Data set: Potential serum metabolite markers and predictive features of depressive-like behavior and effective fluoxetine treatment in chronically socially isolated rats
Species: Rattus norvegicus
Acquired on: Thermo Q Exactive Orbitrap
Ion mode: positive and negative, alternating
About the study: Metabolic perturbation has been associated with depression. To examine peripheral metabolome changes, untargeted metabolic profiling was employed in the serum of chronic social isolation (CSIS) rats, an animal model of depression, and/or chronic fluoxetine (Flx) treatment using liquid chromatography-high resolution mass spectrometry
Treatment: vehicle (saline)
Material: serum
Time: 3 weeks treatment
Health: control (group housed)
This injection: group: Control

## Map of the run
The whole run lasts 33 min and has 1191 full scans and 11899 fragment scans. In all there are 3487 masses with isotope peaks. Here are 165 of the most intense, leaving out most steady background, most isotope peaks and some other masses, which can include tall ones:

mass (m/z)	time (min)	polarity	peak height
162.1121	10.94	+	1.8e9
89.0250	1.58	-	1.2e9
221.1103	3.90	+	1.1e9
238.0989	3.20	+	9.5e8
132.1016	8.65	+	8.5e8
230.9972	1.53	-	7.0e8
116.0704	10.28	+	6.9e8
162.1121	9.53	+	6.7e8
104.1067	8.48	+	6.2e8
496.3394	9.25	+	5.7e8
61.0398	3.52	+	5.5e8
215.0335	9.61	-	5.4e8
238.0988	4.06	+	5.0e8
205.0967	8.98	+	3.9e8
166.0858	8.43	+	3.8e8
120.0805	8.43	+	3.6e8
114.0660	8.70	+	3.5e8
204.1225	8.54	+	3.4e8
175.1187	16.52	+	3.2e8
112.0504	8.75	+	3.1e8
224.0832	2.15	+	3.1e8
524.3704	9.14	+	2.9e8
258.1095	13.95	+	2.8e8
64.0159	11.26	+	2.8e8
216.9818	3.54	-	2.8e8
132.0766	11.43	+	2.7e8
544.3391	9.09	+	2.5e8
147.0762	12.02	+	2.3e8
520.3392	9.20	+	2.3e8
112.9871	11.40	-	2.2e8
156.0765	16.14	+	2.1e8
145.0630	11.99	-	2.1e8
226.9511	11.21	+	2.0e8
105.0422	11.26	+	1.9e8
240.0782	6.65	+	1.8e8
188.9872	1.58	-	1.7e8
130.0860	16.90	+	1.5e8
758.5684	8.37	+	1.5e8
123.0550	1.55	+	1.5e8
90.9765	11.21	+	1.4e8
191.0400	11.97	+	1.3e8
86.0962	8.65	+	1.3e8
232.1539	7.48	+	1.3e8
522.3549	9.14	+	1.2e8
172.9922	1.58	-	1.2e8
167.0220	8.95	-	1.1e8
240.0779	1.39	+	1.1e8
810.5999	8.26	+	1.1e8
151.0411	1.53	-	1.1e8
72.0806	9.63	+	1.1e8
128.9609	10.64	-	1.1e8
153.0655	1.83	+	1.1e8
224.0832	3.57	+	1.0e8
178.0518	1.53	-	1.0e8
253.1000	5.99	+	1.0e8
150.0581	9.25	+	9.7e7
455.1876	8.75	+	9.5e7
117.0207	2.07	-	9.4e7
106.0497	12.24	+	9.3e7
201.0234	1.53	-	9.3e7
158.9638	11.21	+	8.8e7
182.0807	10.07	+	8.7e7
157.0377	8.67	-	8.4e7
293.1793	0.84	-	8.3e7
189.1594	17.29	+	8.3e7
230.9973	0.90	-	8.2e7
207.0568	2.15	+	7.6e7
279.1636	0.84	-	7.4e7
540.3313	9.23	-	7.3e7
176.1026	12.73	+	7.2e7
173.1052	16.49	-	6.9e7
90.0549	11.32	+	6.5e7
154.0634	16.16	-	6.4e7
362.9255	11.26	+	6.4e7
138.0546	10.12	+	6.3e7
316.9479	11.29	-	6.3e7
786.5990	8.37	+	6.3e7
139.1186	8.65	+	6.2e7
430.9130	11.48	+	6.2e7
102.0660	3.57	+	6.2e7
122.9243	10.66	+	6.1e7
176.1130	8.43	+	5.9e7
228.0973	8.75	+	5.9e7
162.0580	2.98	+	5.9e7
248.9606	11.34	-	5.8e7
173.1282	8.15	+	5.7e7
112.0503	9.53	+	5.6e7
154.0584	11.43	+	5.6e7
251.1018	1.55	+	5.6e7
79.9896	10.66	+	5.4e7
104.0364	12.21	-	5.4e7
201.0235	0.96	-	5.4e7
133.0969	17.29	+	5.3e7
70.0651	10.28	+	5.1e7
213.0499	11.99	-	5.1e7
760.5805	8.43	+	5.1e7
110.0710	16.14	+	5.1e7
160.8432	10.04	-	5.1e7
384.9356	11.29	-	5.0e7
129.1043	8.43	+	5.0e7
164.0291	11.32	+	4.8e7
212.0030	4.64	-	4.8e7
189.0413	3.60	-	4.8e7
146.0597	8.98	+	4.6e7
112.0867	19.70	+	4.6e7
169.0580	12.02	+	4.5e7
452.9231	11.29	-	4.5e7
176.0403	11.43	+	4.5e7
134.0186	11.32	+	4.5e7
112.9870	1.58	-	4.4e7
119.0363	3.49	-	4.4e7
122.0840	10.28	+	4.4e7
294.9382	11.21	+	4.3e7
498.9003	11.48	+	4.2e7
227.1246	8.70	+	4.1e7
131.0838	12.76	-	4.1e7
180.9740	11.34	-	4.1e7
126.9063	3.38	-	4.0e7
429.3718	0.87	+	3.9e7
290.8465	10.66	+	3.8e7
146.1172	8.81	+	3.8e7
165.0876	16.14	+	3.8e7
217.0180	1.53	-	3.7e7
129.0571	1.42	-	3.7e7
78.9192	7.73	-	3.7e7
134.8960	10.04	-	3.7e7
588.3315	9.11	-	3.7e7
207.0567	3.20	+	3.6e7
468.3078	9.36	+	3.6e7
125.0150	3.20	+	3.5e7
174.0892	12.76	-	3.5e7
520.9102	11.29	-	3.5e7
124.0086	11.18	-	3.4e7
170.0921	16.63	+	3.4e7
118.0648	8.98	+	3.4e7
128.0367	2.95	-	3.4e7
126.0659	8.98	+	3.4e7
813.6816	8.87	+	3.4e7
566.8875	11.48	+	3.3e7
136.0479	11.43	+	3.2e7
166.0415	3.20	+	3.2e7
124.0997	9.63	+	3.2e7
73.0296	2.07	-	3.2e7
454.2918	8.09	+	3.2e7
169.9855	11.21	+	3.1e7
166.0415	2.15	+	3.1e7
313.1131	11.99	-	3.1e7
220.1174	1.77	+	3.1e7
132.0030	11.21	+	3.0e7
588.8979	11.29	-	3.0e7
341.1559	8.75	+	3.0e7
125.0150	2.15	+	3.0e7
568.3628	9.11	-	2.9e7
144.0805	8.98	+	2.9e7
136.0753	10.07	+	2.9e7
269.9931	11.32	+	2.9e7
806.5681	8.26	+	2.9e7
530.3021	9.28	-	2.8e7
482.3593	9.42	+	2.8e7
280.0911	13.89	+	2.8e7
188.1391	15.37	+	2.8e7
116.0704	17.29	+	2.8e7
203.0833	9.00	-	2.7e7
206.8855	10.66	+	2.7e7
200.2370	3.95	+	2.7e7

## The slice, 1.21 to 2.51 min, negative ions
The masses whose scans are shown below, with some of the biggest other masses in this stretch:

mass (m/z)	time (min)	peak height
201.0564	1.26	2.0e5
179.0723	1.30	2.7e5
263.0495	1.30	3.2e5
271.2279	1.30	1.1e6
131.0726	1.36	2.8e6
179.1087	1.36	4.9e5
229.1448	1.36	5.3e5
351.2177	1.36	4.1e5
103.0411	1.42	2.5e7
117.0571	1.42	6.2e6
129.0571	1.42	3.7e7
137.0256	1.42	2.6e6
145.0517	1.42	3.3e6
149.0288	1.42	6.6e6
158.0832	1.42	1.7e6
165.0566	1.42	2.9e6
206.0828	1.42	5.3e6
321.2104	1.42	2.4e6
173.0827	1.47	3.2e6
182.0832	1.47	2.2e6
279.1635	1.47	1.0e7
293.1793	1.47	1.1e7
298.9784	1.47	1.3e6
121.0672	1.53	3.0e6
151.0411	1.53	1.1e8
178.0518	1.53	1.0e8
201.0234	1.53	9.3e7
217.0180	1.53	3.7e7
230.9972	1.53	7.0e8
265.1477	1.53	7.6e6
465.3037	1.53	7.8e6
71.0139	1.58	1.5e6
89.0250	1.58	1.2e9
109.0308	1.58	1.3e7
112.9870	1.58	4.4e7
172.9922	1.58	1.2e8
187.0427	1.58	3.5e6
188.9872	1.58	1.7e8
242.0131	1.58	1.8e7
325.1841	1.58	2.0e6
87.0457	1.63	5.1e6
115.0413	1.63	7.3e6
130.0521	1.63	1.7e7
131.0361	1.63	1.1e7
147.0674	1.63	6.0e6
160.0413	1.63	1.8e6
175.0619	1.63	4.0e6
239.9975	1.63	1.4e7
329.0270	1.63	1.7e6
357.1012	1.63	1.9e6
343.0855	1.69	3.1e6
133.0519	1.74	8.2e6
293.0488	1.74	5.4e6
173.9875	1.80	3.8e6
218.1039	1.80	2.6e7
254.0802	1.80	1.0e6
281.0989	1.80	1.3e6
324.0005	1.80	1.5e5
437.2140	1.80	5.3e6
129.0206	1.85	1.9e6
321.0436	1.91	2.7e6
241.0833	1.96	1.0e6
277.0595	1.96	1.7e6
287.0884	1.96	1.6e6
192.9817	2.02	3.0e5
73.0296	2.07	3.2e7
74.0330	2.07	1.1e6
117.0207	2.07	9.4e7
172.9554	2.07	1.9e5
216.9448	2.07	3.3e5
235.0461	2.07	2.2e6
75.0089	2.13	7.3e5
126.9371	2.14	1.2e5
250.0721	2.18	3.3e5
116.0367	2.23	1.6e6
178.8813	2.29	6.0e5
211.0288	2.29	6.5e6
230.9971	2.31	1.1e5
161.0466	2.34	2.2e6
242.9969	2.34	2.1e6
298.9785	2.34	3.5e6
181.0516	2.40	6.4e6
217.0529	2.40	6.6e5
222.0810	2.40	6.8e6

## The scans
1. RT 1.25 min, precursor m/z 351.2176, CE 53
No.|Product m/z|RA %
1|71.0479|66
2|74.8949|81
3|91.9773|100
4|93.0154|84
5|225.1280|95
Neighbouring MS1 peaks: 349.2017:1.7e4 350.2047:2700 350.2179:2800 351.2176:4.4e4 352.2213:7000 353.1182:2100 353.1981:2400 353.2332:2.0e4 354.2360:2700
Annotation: The ion is C20H31O5-. This scan alone may not settle the call. Much of the strong signal is not assigned to this ion.

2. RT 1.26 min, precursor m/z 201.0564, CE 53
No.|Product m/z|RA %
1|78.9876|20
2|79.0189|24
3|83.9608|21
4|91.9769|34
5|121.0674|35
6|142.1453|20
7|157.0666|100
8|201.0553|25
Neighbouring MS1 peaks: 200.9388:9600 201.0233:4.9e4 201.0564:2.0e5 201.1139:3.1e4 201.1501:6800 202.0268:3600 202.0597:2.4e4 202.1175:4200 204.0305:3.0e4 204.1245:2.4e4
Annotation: Tentative composition C12H9O3-.

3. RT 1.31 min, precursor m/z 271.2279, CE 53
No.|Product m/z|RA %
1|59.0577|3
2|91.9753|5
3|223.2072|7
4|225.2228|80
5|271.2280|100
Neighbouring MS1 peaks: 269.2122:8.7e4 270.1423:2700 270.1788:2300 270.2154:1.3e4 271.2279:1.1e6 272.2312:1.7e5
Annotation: The ion is C16H31O3-. Class: Fatty Acyls.
Fragment ions: 223.2072 C15H27O-; 225.2228 C15H29O-; 271.2280 precursor

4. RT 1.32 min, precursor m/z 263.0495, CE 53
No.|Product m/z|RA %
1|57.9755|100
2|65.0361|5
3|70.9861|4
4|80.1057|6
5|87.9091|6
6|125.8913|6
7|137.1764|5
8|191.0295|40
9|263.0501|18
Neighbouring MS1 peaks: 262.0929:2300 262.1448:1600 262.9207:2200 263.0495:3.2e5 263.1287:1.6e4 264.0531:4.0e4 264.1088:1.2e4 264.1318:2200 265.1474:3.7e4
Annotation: Ion C12H11N2O3S-, likely [M-H]- of C12H12N2O3S; structure open. This scan alone may not settle the call.
Fragment ions: 57.9755 CNS-; 191.0295 C9H7N2OS-; 263.0501 precursor

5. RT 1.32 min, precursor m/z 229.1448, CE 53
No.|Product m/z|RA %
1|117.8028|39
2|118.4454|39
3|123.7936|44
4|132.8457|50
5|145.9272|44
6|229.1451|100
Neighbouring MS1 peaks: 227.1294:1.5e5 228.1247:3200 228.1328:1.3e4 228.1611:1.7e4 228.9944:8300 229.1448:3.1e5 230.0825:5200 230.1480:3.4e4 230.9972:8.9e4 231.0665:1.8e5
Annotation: Tentative composition C12H21O4-. This scan alone may not settle the call. Much of the strong signal is not assigned to this ion.

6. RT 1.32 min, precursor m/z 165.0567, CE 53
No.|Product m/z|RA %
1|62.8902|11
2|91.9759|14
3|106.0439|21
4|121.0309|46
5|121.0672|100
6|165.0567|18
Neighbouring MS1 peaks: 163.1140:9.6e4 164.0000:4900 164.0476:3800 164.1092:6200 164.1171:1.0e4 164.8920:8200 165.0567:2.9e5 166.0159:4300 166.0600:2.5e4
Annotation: Tentative composition C9H9O3-.
Fragment ions: 121.0672 C8H9O-; 165.0567 precursor

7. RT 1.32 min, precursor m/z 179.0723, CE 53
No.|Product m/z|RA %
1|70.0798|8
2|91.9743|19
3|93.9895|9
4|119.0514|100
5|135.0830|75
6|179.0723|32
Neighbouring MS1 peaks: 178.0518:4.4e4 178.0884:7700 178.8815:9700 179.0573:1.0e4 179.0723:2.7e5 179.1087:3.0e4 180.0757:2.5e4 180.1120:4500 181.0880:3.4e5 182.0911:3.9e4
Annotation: Tentative composition C10H11O3-.
Fragment ions: 119.0514 C8H7O-; 179.0723 precursor

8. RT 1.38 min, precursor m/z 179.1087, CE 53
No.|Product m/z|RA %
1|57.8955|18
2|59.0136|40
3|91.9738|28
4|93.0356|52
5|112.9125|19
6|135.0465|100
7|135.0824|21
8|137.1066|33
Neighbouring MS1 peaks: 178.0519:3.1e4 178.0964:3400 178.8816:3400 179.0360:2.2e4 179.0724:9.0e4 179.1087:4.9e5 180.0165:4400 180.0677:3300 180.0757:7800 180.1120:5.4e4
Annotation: No confident match or formula.

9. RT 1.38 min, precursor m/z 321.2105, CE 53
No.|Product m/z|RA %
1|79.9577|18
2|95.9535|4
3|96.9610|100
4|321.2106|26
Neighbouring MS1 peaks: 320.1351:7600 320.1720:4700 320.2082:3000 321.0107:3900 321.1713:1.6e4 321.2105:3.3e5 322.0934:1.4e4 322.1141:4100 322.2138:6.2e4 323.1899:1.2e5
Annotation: Ion C16H33O4S-, likely [M-H]- of C16H34O4S; structure open. Class: Organic sulfuric acids and derivatives.
Fragment ions: 96.9610 HO4S-; 321.2106 precursor
Chance of each structure for C16H34O4S [M-H]-: Hexadecyl sulfate, CCCCCCCCCCCCCCCCOS(=O)(=O)O: 5%; 2-hexyldecyl hydrogen sulfate, CCCCCCCCC(CCCCCC)COS(=O)(=O)O: 5%; something else: 90%

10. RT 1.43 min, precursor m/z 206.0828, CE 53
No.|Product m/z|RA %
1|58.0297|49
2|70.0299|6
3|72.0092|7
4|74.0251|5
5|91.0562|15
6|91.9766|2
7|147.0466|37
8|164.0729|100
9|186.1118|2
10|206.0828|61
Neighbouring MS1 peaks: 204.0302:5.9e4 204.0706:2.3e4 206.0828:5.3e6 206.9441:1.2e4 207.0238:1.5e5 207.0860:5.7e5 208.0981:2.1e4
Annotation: [M-H]- of N-acetylphenylalanine (C11H13NO3); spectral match. CC(=O)NC(Cc1ccccc1)C(=O)O. Class: Carboxylic acids and derivatives.
Fragment ions: 58.0297 C2H4NO-; 70.0299 C3H4NO-; 72.0092 C2H2NO2-; 91.0562 C7H7- from *Cc1ccccc1; 147.0466 C9H7O2- from *C(Cc1ccccc1)C(=O)O; 164.0729 C9H10NO2-; 206.0828 precursor

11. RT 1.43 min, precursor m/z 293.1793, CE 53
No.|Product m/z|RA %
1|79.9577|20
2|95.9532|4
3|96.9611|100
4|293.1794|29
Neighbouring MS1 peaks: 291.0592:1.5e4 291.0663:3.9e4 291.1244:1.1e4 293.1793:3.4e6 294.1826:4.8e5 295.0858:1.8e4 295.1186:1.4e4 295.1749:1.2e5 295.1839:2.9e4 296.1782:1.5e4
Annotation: Ion C14H29O4S-, likely [M-H]- of C14H30O4S; structure open. Class: Organic sulfuric acids and derivatives.
Fragment ions: 96.9611 HO4S-; 293.1794 precursor

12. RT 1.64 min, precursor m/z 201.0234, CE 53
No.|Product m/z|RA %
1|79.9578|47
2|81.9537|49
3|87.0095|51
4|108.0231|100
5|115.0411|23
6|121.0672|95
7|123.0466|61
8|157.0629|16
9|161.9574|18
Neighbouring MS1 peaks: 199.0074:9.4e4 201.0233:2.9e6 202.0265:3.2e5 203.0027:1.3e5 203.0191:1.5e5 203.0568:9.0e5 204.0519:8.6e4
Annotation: Losses from the precursor: SO3 to 121.0672.

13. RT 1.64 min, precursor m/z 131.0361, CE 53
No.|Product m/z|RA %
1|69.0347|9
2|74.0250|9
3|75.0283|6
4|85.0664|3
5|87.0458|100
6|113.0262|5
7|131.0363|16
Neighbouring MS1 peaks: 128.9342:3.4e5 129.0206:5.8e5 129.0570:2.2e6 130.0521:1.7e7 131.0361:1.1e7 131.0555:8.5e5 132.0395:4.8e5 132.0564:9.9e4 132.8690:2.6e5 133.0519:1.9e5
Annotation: Tentative composition C6H3N4-. This spectrum alone may not be enough to confirm it.

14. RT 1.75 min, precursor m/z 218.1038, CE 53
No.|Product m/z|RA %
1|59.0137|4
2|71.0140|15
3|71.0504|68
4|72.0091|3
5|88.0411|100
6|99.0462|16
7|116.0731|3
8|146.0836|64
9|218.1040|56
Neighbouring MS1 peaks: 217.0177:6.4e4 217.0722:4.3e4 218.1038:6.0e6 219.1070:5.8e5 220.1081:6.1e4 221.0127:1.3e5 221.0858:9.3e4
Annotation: [M-H]- of pantothenic acid (C9H17NO5); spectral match. C(O)C(C)(C)C(O)C(=O)NCCC(=O)O. Class: Organooxygen compounds.
Fragment ions: 59.0137 C2H3O2- acetate or sugar cross-ring ion; 71.0140 C3H3O2-; 71.0504 C4H7O- from *C(C)(C)CO; 72.0091 C2H2NO2-; 88.0411 C3H6NO2-; 99.0462 C5H7O2-; 116.0731 C5H10NO2-; 146.0836 C6H12NO3- from *NC(=O)C(O)C(C)(C)CO; 218.1040 precursor

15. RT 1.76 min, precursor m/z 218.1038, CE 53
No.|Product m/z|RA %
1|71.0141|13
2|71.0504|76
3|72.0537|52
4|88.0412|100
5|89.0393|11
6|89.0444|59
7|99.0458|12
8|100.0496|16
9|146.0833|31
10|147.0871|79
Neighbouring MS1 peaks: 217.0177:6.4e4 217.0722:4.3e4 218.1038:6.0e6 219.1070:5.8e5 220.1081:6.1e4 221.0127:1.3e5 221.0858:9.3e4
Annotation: [M-H]- of C9H17NO5, probably pantothenic acid, CC(C)(CO)C(O)C(=O)NCCC(=O)O. Class: Organooxygen compounds.
Fragment ions: 71.0141 C3H3O2-; 71.0504 C4H7O- from *C(C)(C)CO; 88.0412 C3H6NO2-; 89.0393 C7H5-; 99.0458 C5H7O2-; 146.0833 C6H12NO3- from *NC(=O)C(O)C(C)(C)CO
Chance of each structure for C9H17NO5 [M-H]-: pantothenic acid, CC(C)(CO)C(O)C(=O)NCCC(=O)O: 72%; CC(C)(CO)C(O)C(=O)OCCC(N)=O: 6%; 3-[(2,5-dihydroxy-4-methylpentanoyl)amino]propanoic acid, CC(CO)CC(O)C(=O)NCCC(=O)O: 3%; something else: 19%

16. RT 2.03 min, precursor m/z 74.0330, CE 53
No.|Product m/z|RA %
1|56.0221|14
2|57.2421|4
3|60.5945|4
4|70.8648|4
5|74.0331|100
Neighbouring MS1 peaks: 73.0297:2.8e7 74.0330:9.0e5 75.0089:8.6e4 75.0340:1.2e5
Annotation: Tentative composition C3H5O2-. The selected precursor is its M+1 isotope peak.

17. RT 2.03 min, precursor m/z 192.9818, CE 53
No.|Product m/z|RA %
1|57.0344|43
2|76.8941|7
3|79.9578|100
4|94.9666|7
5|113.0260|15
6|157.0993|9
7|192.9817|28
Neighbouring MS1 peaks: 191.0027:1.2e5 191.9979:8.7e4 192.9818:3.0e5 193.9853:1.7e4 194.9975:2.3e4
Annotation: Tentative composition C5H5O6S-.
Fragment ions: 57.0344 C3H5O-; 192.9817 precursor

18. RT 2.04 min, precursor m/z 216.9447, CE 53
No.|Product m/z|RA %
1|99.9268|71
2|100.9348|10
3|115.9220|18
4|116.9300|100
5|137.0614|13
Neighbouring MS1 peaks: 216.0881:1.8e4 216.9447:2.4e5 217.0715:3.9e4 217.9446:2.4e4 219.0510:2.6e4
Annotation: Reads as inorganic or metal-containing ion.

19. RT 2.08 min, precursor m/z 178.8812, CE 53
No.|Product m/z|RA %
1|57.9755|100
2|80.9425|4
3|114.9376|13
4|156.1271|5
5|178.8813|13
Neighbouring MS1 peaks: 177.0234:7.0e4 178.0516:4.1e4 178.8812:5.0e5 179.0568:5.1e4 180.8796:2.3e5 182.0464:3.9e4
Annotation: Reads as inorganic or metal-containing ion.

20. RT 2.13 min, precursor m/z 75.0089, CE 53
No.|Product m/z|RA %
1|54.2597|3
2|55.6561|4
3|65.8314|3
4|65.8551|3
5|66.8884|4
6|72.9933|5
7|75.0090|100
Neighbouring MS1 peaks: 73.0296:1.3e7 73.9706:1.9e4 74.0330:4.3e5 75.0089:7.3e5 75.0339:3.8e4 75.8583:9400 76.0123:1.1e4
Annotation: The ion is C2H3O3-. This scan alone may not settle the call.

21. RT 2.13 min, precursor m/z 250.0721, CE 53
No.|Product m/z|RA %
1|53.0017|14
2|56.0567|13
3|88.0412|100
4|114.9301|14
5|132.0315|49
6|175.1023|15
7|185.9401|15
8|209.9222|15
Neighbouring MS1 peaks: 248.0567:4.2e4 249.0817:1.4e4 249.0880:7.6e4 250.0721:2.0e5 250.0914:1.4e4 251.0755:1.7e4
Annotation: [M-H]- of C12H13NO5, probably Phenylacetylaspartic acid, O=C(O)CC(NC(=O)Cc1ccccc1)C(=O)O. Class: Carboxylic acids and derivatives. This scan alone may not settle the call.
Fragment ions: 88.0412 C3H6NO2-; 132.0315 C4H6NO4- from *NC(CC(=O)O)C(=O)O
Chance of each structure for C12H13NO5 [M-H]-: Phenylacetylaspartic acid, O=C(O)CC(NC(=O)Cc1ccccc1)C(=O)O: 78%; something else: 22%

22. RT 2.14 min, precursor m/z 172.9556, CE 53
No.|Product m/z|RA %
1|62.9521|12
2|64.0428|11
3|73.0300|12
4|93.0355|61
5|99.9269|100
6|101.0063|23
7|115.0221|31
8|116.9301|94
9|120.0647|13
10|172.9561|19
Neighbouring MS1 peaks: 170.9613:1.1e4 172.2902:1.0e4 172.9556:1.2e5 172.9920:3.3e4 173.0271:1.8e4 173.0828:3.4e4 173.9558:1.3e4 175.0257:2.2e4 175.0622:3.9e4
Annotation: Reads as inorganic or metal-containing ion.

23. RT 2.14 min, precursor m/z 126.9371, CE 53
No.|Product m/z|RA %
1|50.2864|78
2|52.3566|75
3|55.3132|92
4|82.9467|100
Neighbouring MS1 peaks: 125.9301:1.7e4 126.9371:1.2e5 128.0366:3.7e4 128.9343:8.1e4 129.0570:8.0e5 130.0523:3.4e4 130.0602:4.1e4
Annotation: Reads as inorganic or metal-containing ion. This scan alone may not settle the call.

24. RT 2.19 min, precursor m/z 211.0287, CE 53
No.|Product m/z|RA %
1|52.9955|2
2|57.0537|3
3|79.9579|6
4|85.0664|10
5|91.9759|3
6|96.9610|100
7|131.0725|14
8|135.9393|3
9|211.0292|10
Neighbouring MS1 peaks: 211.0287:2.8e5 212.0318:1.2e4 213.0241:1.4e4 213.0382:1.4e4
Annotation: Reads as inorganic or metal-containing ion.

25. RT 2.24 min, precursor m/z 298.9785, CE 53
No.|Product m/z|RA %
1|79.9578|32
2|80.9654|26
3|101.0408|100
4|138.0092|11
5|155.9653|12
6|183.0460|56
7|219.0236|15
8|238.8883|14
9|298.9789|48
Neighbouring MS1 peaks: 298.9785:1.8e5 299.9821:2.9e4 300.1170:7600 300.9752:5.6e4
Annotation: Tentative composition C12H8ClO5S-. Class: Organic sulfuric acids and derivatives.
Fragment ions: 80.9654 HO3S-; 101.0408 C8H5-; 183.0460 C12H7O2-; 298.9789 precursor

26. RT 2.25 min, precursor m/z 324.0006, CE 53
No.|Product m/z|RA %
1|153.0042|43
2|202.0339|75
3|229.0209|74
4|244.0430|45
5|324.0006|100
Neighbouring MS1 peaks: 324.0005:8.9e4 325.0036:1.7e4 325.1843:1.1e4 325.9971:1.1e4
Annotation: Tentative composition C13H10NO5S2-. This scan alone may not settle the call.
Fragment ions: 202.0339 C11H8NOS-; 229.0209 C12H7NO2S-•; 324.0006 precursor

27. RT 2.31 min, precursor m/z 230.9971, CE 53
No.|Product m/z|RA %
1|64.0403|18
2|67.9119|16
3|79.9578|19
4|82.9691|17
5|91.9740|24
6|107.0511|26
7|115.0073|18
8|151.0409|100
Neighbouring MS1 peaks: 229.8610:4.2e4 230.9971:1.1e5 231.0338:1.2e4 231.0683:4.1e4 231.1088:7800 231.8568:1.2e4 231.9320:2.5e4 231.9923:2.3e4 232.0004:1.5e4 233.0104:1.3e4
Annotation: Ion C8H7O6S-, likely [M-H]- of C8H8O6S; structure open.
Fragment ions: 107.0511 C7H7O-; 151.0409 C8H7O3-

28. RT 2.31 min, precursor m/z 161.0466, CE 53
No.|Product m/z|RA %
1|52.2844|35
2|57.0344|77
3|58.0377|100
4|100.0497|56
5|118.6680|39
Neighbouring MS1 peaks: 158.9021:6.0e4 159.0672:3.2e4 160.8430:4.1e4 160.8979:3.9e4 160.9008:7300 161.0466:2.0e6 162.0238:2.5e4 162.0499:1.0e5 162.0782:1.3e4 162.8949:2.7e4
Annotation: Tentative composition C6H9O5-. Much of the strong signal is not assigned to this ion.

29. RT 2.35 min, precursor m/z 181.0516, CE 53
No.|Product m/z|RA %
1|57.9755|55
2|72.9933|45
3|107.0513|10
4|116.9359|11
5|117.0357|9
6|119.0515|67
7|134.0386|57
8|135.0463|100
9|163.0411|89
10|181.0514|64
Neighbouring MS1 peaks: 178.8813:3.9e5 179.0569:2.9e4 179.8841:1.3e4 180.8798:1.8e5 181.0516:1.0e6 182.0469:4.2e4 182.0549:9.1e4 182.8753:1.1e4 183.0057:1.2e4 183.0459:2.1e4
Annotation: Losses from the precursor: H2O to 163.0411, CH2O2 to 135.0463, C2H2O3 to 107.0513.

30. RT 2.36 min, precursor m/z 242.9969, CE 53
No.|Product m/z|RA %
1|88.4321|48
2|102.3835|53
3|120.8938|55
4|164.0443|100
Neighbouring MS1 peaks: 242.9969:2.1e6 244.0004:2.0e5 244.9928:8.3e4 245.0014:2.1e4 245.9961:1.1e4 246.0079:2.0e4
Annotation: The ion is C9H7O6S-. This scan alone may not settle the call. Much of the strong signal is not assigned to this ion.

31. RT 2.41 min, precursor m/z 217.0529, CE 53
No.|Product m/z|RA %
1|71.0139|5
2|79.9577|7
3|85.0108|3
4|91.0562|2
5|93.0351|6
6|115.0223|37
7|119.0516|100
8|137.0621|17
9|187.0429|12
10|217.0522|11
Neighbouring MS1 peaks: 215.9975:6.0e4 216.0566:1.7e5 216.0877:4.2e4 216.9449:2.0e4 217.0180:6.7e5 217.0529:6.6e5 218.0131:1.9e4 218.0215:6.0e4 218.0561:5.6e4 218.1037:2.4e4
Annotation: No annotation. The spectrum may be mixed.

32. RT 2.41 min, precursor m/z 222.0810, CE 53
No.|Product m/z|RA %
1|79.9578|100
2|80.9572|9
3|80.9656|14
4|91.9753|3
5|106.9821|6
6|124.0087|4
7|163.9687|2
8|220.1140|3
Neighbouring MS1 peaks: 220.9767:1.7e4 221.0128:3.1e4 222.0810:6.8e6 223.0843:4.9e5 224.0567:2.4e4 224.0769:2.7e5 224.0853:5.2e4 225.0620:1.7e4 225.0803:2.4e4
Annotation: Reads as inorganic or metal-containing ion.

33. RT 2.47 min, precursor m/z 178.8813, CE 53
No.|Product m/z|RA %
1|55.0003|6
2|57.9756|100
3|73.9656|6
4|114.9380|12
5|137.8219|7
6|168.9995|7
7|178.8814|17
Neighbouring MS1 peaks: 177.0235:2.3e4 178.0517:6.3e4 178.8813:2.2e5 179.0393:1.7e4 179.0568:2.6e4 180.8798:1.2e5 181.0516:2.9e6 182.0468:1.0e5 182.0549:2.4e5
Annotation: Reads as inorganic or metal-containing ion.

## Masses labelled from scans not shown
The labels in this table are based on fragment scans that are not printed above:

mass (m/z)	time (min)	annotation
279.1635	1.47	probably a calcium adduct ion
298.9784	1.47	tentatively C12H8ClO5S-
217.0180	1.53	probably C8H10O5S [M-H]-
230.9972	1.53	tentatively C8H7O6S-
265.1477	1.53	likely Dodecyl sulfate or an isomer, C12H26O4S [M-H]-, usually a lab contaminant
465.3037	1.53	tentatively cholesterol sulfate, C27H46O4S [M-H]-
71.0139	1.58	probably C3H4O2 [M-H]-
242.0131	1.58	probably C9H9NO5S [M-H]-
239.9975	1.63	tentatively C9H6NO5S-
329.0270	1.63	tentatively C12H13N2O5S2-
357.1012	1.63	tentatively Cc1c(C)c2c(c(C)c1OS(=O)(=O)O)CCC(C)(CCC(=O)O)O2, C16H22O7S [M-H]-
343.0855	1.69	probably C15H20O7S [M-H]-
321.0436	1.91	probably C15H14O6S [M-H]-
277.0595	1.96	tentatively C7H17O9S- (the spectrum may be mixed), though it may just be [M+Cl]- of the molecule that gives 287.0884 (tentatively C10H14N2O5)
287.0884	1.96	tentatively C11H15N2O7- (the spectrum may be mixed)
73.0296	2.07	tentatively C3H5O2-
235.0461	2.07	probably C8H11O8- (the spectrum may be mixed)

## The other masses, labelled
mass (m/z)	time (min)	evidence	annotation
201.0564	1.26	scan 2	tentatively C12H9O3-
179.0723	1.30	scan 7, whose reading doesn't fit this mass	unlabelled
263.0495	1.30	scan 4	probably C12H12N2O3S [M-H]-
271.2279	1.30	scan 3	C16H31O3-
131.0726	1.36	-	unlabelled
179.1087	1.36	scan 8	unlabelled
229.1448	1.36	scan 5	tentatively C12H21O4- (the spectrum may be mixed)
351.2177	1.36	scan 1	probably C20H31O5- (the spectrum may be mixed)
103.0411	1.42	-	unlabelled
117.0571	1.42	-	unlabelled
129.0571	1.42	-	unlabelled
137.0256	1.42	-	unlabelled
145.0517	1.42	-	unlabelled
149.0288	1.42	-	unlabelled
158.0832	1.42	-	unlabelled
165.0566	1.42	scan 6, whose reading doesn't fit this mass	unlabelled
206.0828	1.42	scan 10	putatively N-acetylphenylalanine, C11H13NO3 [M-H]-
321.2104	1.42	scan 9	probably C16H34O4S [M-H]-
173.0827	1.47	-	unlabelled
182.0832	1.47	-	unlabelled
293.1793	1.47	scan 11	probably C14H30O4S [M-H]-
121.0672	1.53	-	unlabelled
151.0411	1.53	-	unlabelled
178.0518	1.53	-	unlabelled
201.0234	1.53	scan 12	unlabelled
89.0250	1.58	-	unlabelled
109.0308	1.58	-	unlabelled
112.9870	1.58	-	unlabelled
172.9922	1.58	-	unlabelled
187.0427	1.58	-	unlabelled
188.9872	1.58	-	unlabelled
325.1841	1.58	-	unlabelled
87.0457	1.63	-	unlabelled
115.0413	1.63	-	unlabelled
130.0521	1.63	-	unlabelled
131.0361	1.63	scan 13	tentatively C6H3N4-
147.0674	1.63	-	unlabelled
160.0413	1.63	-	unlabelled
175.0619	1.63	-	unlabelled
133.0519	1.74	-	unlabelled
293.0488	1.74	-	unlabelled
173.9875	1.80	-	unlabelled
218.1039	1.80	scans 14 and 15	putatively pantothenic acid, C9H17NO5 [M-H]-
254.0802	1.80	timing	probably [M+Cl]- of the molecule that gives 218.1039 (putatively pantothenic acid)
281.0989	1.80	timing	probably [M+NO3]- of the molecule that gives 218.1039 (putatively pantothenic acid)
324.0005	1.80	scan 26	tentatively C13H10NO5S2-
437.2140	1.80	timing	probably [2M-H]- of the molecule that gives 218.1039 (putatively pantothenic acid)
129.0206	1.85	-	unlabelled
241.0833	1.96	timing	probably [M-H]- of the molecule that gives 287.0884 (tentatively C10H14N2O5)
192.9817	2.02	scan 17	tentatively C5H5O6S-
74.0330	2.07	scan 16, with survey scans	probably an isotope peak of 73.0296
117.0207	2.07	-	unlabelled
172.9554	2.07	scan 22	probably an inorganic or metal-containing ion
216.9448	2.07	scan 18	probably an inorganic or metal-containing ion
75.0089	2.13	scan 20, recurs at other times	probably C2H3O3- (perhaps background, or a peak's tail)
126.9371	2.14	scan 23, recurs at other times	probably an inorganic or metal-containing ion (perhaps background, or a peak's tail)
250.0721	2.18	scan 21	likely Phenylacetylaspartic acid, C12H13NO5 [M-H]-
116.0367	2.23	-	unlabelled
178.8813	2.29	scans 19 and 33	probably an inorganic or metal-containing ion
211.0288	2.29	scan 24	probably an inorganic or metal-containing ion
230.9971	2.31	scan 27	probably C8H8O6S [M-H]-
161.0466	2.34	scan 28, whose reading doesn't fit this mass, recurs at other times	unlabelled (perhaps background, or a peak's tail)
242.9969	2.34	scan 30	probably C9H7O6S- (the spectrum may be mixed)
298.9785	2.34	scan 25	tentatively C12H8ClO5S-
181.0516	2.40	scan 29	unlabelled
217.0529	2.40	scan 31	unlabelled
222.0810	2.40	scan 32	probably an inorganic or metal-containing ion

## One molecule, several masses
- At 1.80 min, 4 masses probably come from one molecule, putatively pantothenic acid (C9H17NO5): 218.1039 [M-H]-, 254.0802 [M+Cl]-, 281.0989 [M+NO3]- and 437.2140 [2M-H]-.
- At 1.96 min, 2 masses probably come from one molecule, C10H14N2O5: 287.0884 [M+HCOO]- and 241.0833 [M-H]-.